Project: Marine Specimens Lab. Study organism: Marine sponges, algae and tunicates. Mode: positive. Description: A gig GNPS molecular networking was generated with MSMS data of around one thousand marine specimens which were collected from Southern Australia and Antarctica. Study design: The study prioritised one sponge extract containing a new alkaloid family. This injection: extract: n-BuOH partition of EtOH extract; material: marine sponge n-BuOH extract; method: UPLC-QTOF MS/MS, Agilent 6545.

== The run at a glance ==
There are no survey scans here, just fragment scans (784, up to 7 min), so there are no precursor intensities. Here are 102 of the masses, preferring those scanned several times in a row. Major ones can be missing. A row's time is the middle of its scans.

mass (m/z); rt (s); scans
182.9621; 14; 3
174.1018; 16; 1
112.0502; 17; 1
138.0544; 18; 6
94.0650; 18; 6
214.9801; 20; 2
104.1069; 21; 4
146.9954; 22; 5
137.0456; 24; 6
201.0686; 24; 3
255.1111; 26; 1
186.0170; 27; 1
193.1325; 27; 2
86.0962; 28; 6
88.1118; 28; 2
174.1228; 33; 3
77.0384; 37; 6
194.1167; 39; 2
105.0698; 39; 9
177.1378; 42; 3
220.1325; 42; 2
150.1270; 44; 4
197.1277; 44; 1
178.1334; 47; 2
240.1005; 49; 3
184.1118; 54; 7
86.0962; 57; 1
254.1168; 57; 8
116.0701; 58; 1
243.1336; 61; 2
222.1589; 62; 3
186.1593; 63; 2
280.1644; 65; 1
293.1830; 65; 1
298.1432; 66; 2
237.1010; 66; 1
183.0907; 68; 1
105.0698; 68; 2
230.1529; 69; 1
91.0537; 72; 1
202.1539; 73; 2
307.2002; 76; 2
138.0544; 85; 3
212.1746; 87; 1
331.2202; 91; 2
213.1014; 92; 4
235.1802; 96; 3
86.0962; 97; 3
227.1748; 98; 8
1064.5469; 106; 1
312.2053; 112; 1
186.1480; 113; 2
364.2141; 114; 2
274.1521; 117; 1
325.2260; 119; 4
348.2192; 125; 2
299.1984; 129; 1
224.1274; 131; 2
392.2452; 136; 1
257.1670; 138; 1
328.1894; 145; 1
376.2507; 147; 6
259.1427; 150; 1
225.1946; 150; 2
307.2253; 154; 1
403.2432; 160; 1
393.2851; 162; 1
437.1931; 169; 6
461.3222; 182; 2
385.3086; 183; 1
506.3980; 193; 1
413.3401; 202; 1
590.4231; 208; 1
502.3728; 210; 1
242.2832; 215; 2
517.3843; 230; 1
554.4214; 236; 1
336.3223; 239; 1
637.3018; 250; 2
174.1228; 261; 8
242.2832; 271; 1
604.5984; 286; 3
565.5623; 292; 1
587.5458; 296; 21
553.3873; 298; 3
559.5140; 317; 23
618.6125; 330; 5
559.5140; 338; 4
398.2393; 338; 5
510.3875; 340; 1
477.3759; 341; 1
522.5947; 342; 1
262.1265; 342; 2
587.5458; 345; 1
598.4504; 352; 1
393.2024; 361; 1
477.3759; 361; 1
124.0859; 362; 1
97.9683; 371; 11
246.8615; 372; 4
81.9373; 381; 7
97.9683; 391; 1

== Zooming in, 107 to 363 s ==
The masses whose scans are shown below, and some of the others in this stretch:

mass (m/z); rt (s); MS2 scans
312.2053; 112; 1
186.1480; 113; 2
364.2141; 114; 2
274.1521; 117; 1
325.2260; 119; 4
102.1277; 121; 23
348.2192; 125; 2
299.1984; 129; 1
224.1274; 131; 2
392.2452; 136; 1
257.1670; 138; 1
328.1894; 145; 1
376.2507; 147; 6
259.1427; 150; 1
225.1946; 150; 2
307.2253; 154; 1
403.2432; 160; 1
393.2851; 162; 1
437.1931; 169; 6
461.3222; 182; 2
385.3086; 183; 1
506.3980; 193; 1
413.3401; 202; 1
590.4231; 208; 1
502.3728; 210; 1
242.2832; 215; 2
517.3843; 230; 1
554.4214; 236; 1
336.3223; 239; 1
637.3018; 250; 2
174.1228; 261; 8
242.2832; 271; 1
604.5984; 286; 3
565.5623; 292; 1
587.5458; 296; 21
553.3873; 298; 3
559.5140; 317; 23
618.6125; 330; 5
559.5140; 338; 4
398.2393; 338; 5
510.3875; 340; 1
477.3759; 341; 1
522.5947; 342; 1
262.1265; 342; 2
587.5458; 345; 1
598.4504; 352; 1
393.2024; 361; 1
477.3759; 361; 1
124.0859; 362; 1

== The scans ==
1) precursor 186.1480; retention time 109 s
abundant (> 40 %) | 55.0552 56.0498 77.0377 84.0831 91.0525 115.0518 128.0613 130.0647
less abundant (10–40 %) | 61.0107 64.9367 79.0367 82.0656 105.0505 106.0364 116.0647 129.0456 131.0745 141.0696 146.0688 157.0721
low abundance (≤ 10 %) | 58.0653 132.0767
Likely formula C10H19NO2 ([M+H]+, ion C10H20NO2+). Much of the strong signal is not assigned to this ion.

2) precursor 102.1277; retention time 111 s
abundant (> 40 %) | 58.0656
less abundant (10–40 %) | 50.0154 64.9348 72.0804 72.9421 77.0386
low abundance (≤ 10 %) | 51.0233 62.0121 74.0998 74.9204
[M+H]+ of C6H15N, probably Triethylamine, CCN(CC)CC. Class: Organonitrogen compounds.
Ranked candidates for C6H15N [M+H]+: Triethylamine, CCN(CC)CC, p=0.71; none of these, p=0.29
Peak formulas, by exact mass: m/z 58.0656 C3H8N+ loss of C3H8; m/z 72.0804 C4H10N+ loss of C2H6

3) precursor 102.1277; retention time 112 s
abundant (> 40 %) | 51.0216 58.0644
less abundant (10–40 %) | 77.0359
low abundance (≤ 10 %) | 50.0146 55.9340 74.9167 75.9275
Likely formula C6H15N ([M+H]+, ion C6H16N+). Class: Organonitrogen compounds.
Ranked candidates: Triethylamine, CCN(CC)CC as [M+H]+, p=0.41; trimethyl(propyl)azanium, CCC[N+](C)(C)C as [M]+, p=0.06; N,N-dimethylbutylamine, CCCCN(C)C as [M+H]+, p=0.05; hexylamine, CCCCCCN as [M+H]+, p=0.03; none of these, p=0.45
Peak formulas, by exact mass: m/z 58.0644 C3H8N+ loss of C3H8

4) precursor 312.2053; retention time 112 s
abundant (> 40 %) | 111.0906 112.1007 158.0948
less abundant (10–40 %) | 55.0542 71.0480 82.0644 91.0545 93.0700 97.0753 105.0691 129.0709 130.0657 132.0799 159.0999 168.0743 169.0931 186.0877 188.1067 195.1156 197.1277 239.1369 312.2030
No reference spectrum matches. Candidate ion formulas, none certain: C19H26N3O+, score 0.50. The first would be C19H25N3O as [M+H]+. If C19H26N3O+: assigned product ions: 195.1156 C15H15+, 188.1067 C12H14NO+, 158.0948 C11H12N+, 132.0799 C9H10N+, 130.0657 C9H8N+, 129.0709 C10H9+, 111.0906 C6H11N2+, 105.0691 C8H9+, 97.0753 C5H9N2+, 93.0700 C7H9+, 91.0545 C7H7+, 82.0644 C5H8N+, 71.0480 C4H7O+, 55.0542 C4H7+.

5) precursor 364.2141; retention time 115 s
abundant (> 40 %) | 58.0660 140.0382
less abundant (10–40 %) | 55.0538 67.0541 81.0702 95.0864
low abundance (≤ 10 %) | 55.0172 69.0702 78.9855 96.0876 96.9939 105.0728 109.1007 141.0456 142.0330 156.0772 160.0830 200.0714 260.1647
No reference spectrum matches. Candidate ion formulas, none certain: C17H34NO5S+, score 0.65. The first would be C17H33NO5S as [M+H]+. If C17H34NO5S+: assigned ions: 142.0330 C6H8NOS+, 140.0382 C3H10NO3S+, 105.0728 C5H13S+, 95.0864 C7H11+, 81.0702 C6H9+, 69.0702 C5H9+, 67.0541 C5H7+, 58.0660 C3H8N+, 55.0538 C4H7+, 55.0172 C3H3O+.

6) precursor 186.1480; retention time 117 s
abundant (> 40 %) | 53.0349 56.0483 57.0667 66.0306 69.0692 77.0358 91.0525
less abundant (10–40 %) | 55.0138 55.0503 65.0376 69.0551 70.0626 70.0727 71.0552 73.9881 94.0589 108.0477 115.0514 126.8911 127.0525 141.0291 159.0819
Ion formula C10H20NO2+; adduct and structure open. Much of the strong signal is not assigned to this ion.

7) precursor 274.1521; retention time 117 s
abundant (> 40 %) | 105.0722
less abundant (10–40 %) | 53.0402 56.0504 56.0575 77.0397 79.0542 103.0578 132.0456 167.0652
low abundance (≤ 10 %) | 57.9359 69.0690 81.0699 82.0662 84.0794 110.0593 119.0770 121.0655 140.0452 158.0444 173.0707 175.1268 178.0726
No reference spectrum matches. No formula scored well. Fragments with one fitting formula: 84.0794 C5H10N+, 82.0662 C5H8N+, 81.0699 C6H9+, 79.0542 C6H7+, 69.0690 C5H9+, 56.0504 C3H6N+.

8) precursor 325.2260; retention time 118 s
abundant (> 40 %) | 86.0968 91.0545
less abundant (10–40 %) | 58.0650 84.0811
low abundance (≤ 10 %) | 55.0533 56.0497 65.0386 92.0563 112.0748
Level 2: Denatonium | C21H29N2O | [M]+ | CC[N+](CC)(CC(=O)Nc1c(C)cccc1C)Cc1ccccc1. Class: Carboxylic acids and derivatives.
Peak formulas, by exact mass: m/z 56.0497 C3H6N+; m/z 58.0650 C3H8N+; m/z 65.0386 C5H5+; m/z 84.0811 C5H10N+; m/z 86.0968 C5H12N+; m/z 91.0545 C7H7+ benzyl/tropylium; m/z 112.0748 C6H10NO+

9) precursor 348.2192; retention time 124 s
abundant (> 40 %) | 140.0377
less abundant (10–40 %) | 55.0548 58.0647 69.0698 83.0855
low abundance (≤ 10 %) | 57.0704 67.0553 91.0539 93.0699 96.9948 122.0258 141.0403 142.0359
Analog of FA 14:1 amide of taurine; mass difference +14.0157, +CH2. So [M+H]+ of C17H33NO4S. Treat the relationship as a lead only.
Peak formulas, by exact mass: m/z 55.0548 C4H7+; m/z 57.0704 C4H9+; m/z 67.0553 C5H7+; m/z 69.0698 C5H9+; m/z 83.0855 C6H11+; m/z 91.0539 C7H7+; m/z 93.0699 C7H9+; m/z 122.0258 C3H8NO2S+; m/z 140.0377 C3H10NO3S+

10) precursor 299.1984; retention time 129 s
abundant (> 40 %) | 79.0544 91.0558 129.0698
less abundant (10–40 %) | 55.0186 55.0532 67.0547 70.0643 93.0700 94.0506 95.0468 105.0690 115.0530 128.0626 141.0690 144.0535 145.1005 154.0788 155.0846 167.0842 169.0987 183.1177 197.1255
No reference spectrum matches. No formula scored well. Fragments with one fitting formula: 129.0698 C10H9+, 93.0700 C7H9+, 79.0544 C6H7+, 70.0643 C4H8N+, 67.0547 C5H7+, 55.0532 C4H7+, 55.0186 C3H3O+.

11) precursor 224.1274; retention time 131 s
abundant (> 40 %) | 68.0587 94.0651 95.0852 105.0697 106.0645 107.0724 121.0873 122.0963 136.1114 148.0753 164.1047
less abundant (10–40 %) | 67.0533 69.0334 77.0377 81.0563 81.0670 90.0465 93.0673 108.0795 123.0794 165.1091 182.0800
Ion formula C12H18NO3+; adduct and structure open.
Peak formulas, by exact mass: m/z 67.0533 C5H7+; m/z 69.0334 C4H5O+; m/z 77.0377 C6H5+; m/z 94.0651 C6H8N+; m/z 95.0852 C7H11+; m/z 105.0697 C8H9+; m/z 106.0645 C7H8N+; m/z 108.0795 C7H10N+; m/z 122.0963 C8H12N+; m/z 123.0794 C8H11O+; m/z 136.1114 C9H14N+ loss of C3H4O3; m/z 148.0753 C9H10NO+ loss of C3H8O2; m/z 182.0800 C9H12NO3+ loss of C3H6

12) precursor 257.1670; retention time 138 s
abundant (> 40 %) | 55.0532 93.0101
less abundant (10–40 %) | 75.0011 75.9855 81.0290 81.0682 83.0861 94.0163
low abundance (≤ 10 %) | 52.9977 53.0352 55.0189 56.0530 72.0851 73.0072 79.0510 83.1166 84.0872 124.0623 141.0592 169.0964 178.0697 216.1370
Likely formula C13H24N2OS ([M+H]+, ion C13H25N2OS+).
Ranked candidates for C13H24N2OS [M+H]+: ON(C(=S)NC1CCCCC1)C1CCCCC1, p=0.13; 1,3-dicyclohexyl-1-sulfanylurea, O=C(NC1CCCCC1)N(S)C1CCCCC1, p=0.05; cyclohexyl-(cyclohexylamino)carbamothioic S-acid, O=C(S)N(NC1CCCCC1)C1CCCCC1, p=0.04; none of these, p=0.78
Peak formulas, by exact mass: m/z 55.0189 C3H3O+; m/z 55.0532 C4H7+; m/z 75.9855 CH2NOS+; m/z 83.0861 C6H11+

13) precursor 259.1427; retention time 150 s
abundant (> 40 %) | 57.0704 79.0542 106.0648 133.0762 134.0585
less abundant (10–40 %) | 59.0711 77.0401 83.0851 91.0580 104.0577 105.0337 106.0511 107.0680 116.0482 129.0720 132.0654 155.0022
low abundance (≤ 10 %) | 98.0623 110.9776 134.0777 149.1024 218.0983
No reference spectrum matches. Candidate ion formulas, none certain: C15H19N2O2+, score 0.81. The first would be C15H18N2O2 as [M+H]+. If C15H19N2O2+: assigned ions: 134.0585 C8H8NO+, 133.0762 C8H9N2+, 116.0482 C8H6N+, 106.0648 C7H8N+, 105.0337 C7H5O+, 83.0851 C6H11+, 79.0542 C6H7+, 57.0704 C4H9+.

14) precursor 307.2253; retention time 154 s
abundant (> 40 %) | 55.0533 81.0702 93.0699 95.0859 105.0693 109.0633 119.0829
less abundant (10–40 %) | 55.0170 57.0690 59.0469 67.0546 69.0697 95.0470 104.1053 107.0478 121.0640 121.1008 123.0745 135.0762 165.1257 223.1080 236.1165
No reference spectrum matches. No formula scored well. Fragments with one fitting formula: 95.0859 C7H11+, 93.0699 C7H9+, 81.0702 C6H9+, 69.0697 C5H9+, 67.0546 C5H7+, 57.0690 C4H9+, 55.0533 C4H7+, 55.0170 C3H3O+.

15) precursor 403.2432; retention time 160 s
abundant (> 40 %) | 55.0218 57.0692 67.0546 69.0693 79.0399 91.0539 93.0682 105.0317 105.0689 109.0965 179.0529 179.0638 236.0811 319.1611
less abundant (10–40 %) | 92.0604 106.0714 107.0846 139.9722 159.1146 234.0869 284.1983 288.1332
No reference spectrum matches. No formula scored well. Fragments with one fitting formula: 69.0693 C5H9+, 67.0546 C5H7+, 57.0692 C4H9+.

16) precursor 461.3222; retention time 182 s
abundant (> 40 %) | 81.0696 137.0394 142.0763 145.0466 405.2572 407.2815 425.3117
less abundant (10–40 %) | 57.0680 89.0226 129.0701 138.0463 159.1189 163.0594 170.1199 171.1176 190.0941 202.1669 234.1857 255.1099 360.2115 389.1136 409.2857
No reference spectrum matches. No formula scored well. Fragments with one fitting formula: 129.0701 C10H9+, 89.0226 C3H5O3+.

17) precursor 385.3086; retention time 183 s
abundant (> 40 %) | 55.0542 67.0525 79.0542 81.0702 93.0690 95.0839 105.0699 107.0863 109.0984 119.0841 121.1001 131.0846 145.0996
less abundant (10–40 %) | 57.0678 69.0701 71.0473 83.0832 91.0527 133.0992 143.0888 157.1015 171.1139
Ion formula probably C26H41O2+.
Peak formulas, by exact mass: m/z 55.0542 C4H7+; m/z 69.0701 C5H9+; m/z 79.0542 C6H7+; m/z 81.0702 C6H9+; m/z 91.0527 C7H7+; m/z 93.0690 C7H9+; m/z 95.0839 C7H11+; m/z 105.0699 C8H9+; m/z 107.0863 C8H11+; m/z 119.0841 C9H11+; m/z 121.1001 C9H13+; m/z 131.0846 C10H11+; m/z 145.0996 C11H13+; m/z 157.1015 C12H13+

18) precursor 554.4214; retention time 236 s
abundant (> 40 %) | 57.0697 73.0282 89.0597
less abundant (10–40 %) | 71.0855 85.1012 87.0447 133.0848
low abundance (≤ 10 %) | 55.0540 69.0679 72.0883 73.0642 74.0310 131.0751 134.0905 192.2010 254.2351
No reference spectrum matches. Candidate ion formulas, none certain: C28H60NO9+, score 0.10. Fragments with one fitting formula: 89.0597 C4H9O2+, 87.0447 C4H7O2+, 85.1012 C6H13+, 73.0282 C3H5O2+, 71.0855 C5H11+, 57.0697 C4H9+.

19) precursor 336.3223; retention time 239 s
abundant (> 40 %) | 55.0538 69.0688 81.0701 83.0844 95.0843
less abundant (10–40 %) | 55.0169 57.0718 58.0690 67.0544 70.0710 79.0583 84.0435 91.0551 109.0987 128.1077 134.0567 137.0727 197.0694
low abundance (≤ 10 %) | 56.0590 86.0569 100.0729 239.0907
Ion formula C22H42NO+; adduct and structure open.
Peak formulas, by exact mass: m/z 55.0169 C3H3O+; m/z 55.0538 C4H7+; m/z 67.0544 C5H7+; m/z 69.0688 C5H9+; m/z 81.0701 C6H9+; m/z 83.0844 C6H11+; m/z 84.0435 C4H6NO+; m/z 91.0551 C7H7+; m/z 95.0843 C7H11+; m/z 128.1077 C7H14NO+

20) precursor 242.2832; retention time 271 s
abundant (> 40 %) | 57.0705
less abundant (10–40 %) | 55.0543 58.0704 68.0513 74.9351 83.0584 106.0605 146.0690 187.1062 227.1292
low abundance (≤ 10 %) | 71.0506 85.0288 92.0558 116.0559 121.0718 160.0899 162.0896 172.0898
Ion formula C16H36N+; adduct and structure open. Much of the strong signal is not assigned to this ion.

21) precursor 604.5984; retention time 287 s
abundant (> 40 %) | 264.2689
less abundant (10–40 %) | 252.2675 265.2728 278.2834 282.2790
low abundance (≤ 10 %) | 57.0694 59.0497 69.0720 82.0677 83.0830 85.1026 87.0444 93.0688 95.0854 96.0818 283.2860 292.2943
Fragments are those of a ceramide. Mass fits Cer 18:1;O2/22:0, C40H79NO3, as [M+H-H2O]+.
Peak formulas, by exact mass: m/z 59.0497 C3H7O+; m/z 87.0444 C4H7O2+; m/z 93.0688 C7H9+; m/z 252.2675 C17H34N+; m/z 264.2689 C18H34N+; m/z 278.2834 C19H36N+; m/z 282.2790 C18H36NO+

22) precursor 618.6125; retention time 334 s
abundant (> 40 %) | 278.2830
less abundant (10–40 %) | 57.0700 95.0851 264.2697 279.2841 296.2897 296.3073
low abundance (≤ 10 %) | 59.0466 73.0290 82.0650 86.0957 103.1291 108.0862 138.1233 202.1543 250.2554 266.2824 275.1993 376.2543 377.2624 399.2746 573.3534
A weak lead: Cer 41:1;O2, C41H81NO3, [M+H-H2O]+.
Peak formulas, by exact mass: m/z 57.0700 C4H9+; m/z 73.0290 C3H5O2+; m/z 82.0650 C5H8N+; m/z 86.0957 C5H12N+; m/z 95.0851 C7H11+; m/z 264.2697 C18H34N+; m/z 266.2824 C18H36N+; m/z 278.2830 C19H36N+

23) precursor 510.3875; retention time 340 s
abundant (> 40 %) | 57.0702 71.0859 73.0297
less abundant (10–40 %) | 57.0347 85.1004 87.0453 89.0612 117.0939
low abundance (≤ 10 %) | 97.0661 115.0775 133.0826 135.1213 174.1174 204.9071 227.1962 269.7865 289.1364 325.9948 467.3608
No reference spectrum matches. No formula scored well. Fragments with one fitting formula: 87.0453 C4H7O2+, 85.1004 C6H13+, 73.0297 C3H5O2+, 71.0859 C5H11+, 57.0702 C4H9+, 57.0347 C3H5O+.

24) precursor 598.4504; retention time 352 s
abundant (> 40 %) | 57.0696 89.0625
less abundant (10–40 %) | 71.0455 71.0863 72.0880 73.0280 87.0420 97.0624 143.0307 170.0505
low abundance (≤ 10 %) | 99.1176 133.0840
Ion formula probably C30H64NO10+. This spectrum alone may not be enough to confirm it. Much of the strong signal is not assigned to this ion.

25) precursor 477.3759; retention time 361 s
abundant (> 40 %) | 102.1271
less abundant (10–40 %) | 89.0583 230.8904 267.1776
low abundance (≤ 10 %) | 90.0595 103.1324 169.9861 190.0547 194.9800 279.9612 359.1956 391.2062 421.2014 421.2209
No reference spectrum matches. No formula scored well. Fragments with one fitting formula: 102.1271 C6H16N+, 89.0583 C4H9O2+.

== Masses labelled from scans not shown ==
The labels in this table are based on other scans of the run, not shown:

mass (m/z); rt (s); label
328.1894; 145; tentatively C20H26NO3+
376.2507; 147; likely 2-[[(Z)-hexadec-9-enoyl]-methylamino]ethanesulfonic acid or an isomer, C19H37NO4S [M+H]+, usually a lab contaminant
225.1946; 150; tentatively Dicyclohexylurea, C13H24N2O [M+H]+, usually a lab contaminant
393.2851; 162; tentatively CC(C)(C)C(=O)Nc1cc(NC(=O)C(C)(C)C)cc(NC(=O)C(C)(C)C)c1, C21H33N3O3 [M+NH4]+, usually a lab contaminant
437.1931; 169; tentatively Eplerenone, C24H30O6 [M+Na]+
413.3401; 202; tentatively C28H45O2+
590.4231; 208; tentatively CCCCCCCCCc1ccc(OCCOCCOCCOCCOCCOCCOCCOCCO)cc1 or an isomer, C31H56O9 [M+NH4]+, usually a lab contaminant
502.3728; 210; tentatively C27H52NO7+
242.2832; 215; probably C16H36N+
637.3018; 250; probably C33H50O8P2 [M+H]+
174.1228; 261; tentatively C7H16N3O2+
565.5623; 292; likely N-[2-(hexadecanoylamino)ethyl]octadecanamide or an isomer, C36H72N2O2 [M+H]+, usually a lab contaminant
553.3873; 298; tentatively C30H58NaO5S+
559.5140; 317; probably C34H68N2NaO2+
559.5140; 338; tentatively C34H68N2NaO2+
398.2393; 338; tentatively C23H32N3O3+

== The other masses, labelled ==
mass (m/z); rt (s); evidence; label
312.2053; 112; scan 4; unlabelled
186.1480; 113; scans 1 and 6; probably C10H19NO2 [M+H]+ (the spectrum may be mixed)
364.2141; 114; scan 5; unlabelled
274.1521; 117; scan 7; unlabelled
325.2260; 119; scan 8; putatively Denatonium, C21H29N2O [M]+, usually a lab contaminant
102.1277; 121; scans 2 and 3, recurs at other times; likely Triethylamine, C6H15N [M+H]+, usually a lab contaminant (perhaps background, or a peak's tail)
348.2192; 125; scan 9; probably C17H33NO4S [M+H]+
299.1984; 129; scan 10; unlabelled
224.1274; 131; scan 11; C12H18NO3+
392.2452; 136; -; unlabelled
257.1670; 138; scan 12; probably C13H24N2OS [M+H]+
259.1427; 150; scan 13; unlabelled
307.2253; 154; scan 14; unlabelled
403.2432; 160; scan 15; unlabelled
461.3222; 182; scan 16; unlabelled
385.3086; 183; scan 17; tentatively C26H41O2+
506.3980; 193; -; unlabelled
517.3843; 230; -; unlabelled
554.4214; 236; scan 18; unlabelled
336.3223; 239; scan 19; C22H42NO+
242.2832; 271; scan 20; probably C16H36N+ (the spectrum may be mixed)
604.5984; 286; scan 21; Cer 18:1;O2/22:0, C40H79NO3 [M+H-H2O]+
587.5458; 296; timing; probably [M+Na]+ of the molecule that gives 565.5623 (likely N-[2-(hexadecanoylamino)ethyl]octadecanamide or an isomer), usually a lab contaminant
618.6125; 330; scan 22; tentatively Cer 41:1;O2, C41H81NO3 [M+H-H2O]+
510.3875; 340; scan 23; unlabelled
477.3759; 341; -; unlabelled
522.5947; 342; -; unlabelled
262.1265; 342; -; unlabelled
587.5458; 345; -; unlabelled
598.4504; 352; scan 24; tentatively C30H64NO10+ (the spectrum may be mixed)
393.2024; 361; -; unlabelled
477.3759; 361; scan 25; unlabelled
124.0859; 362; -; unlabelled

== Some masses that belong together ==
- At 292 s, 2 masses probably come from one molecule, likely N-[2-(hexadecanoylamino)ethyl]octadecanamide or an isomer (C36H72N2O2), usually a lab contaminant: 565.5623 [M+H]+ and 587.5458 [M+Na]+.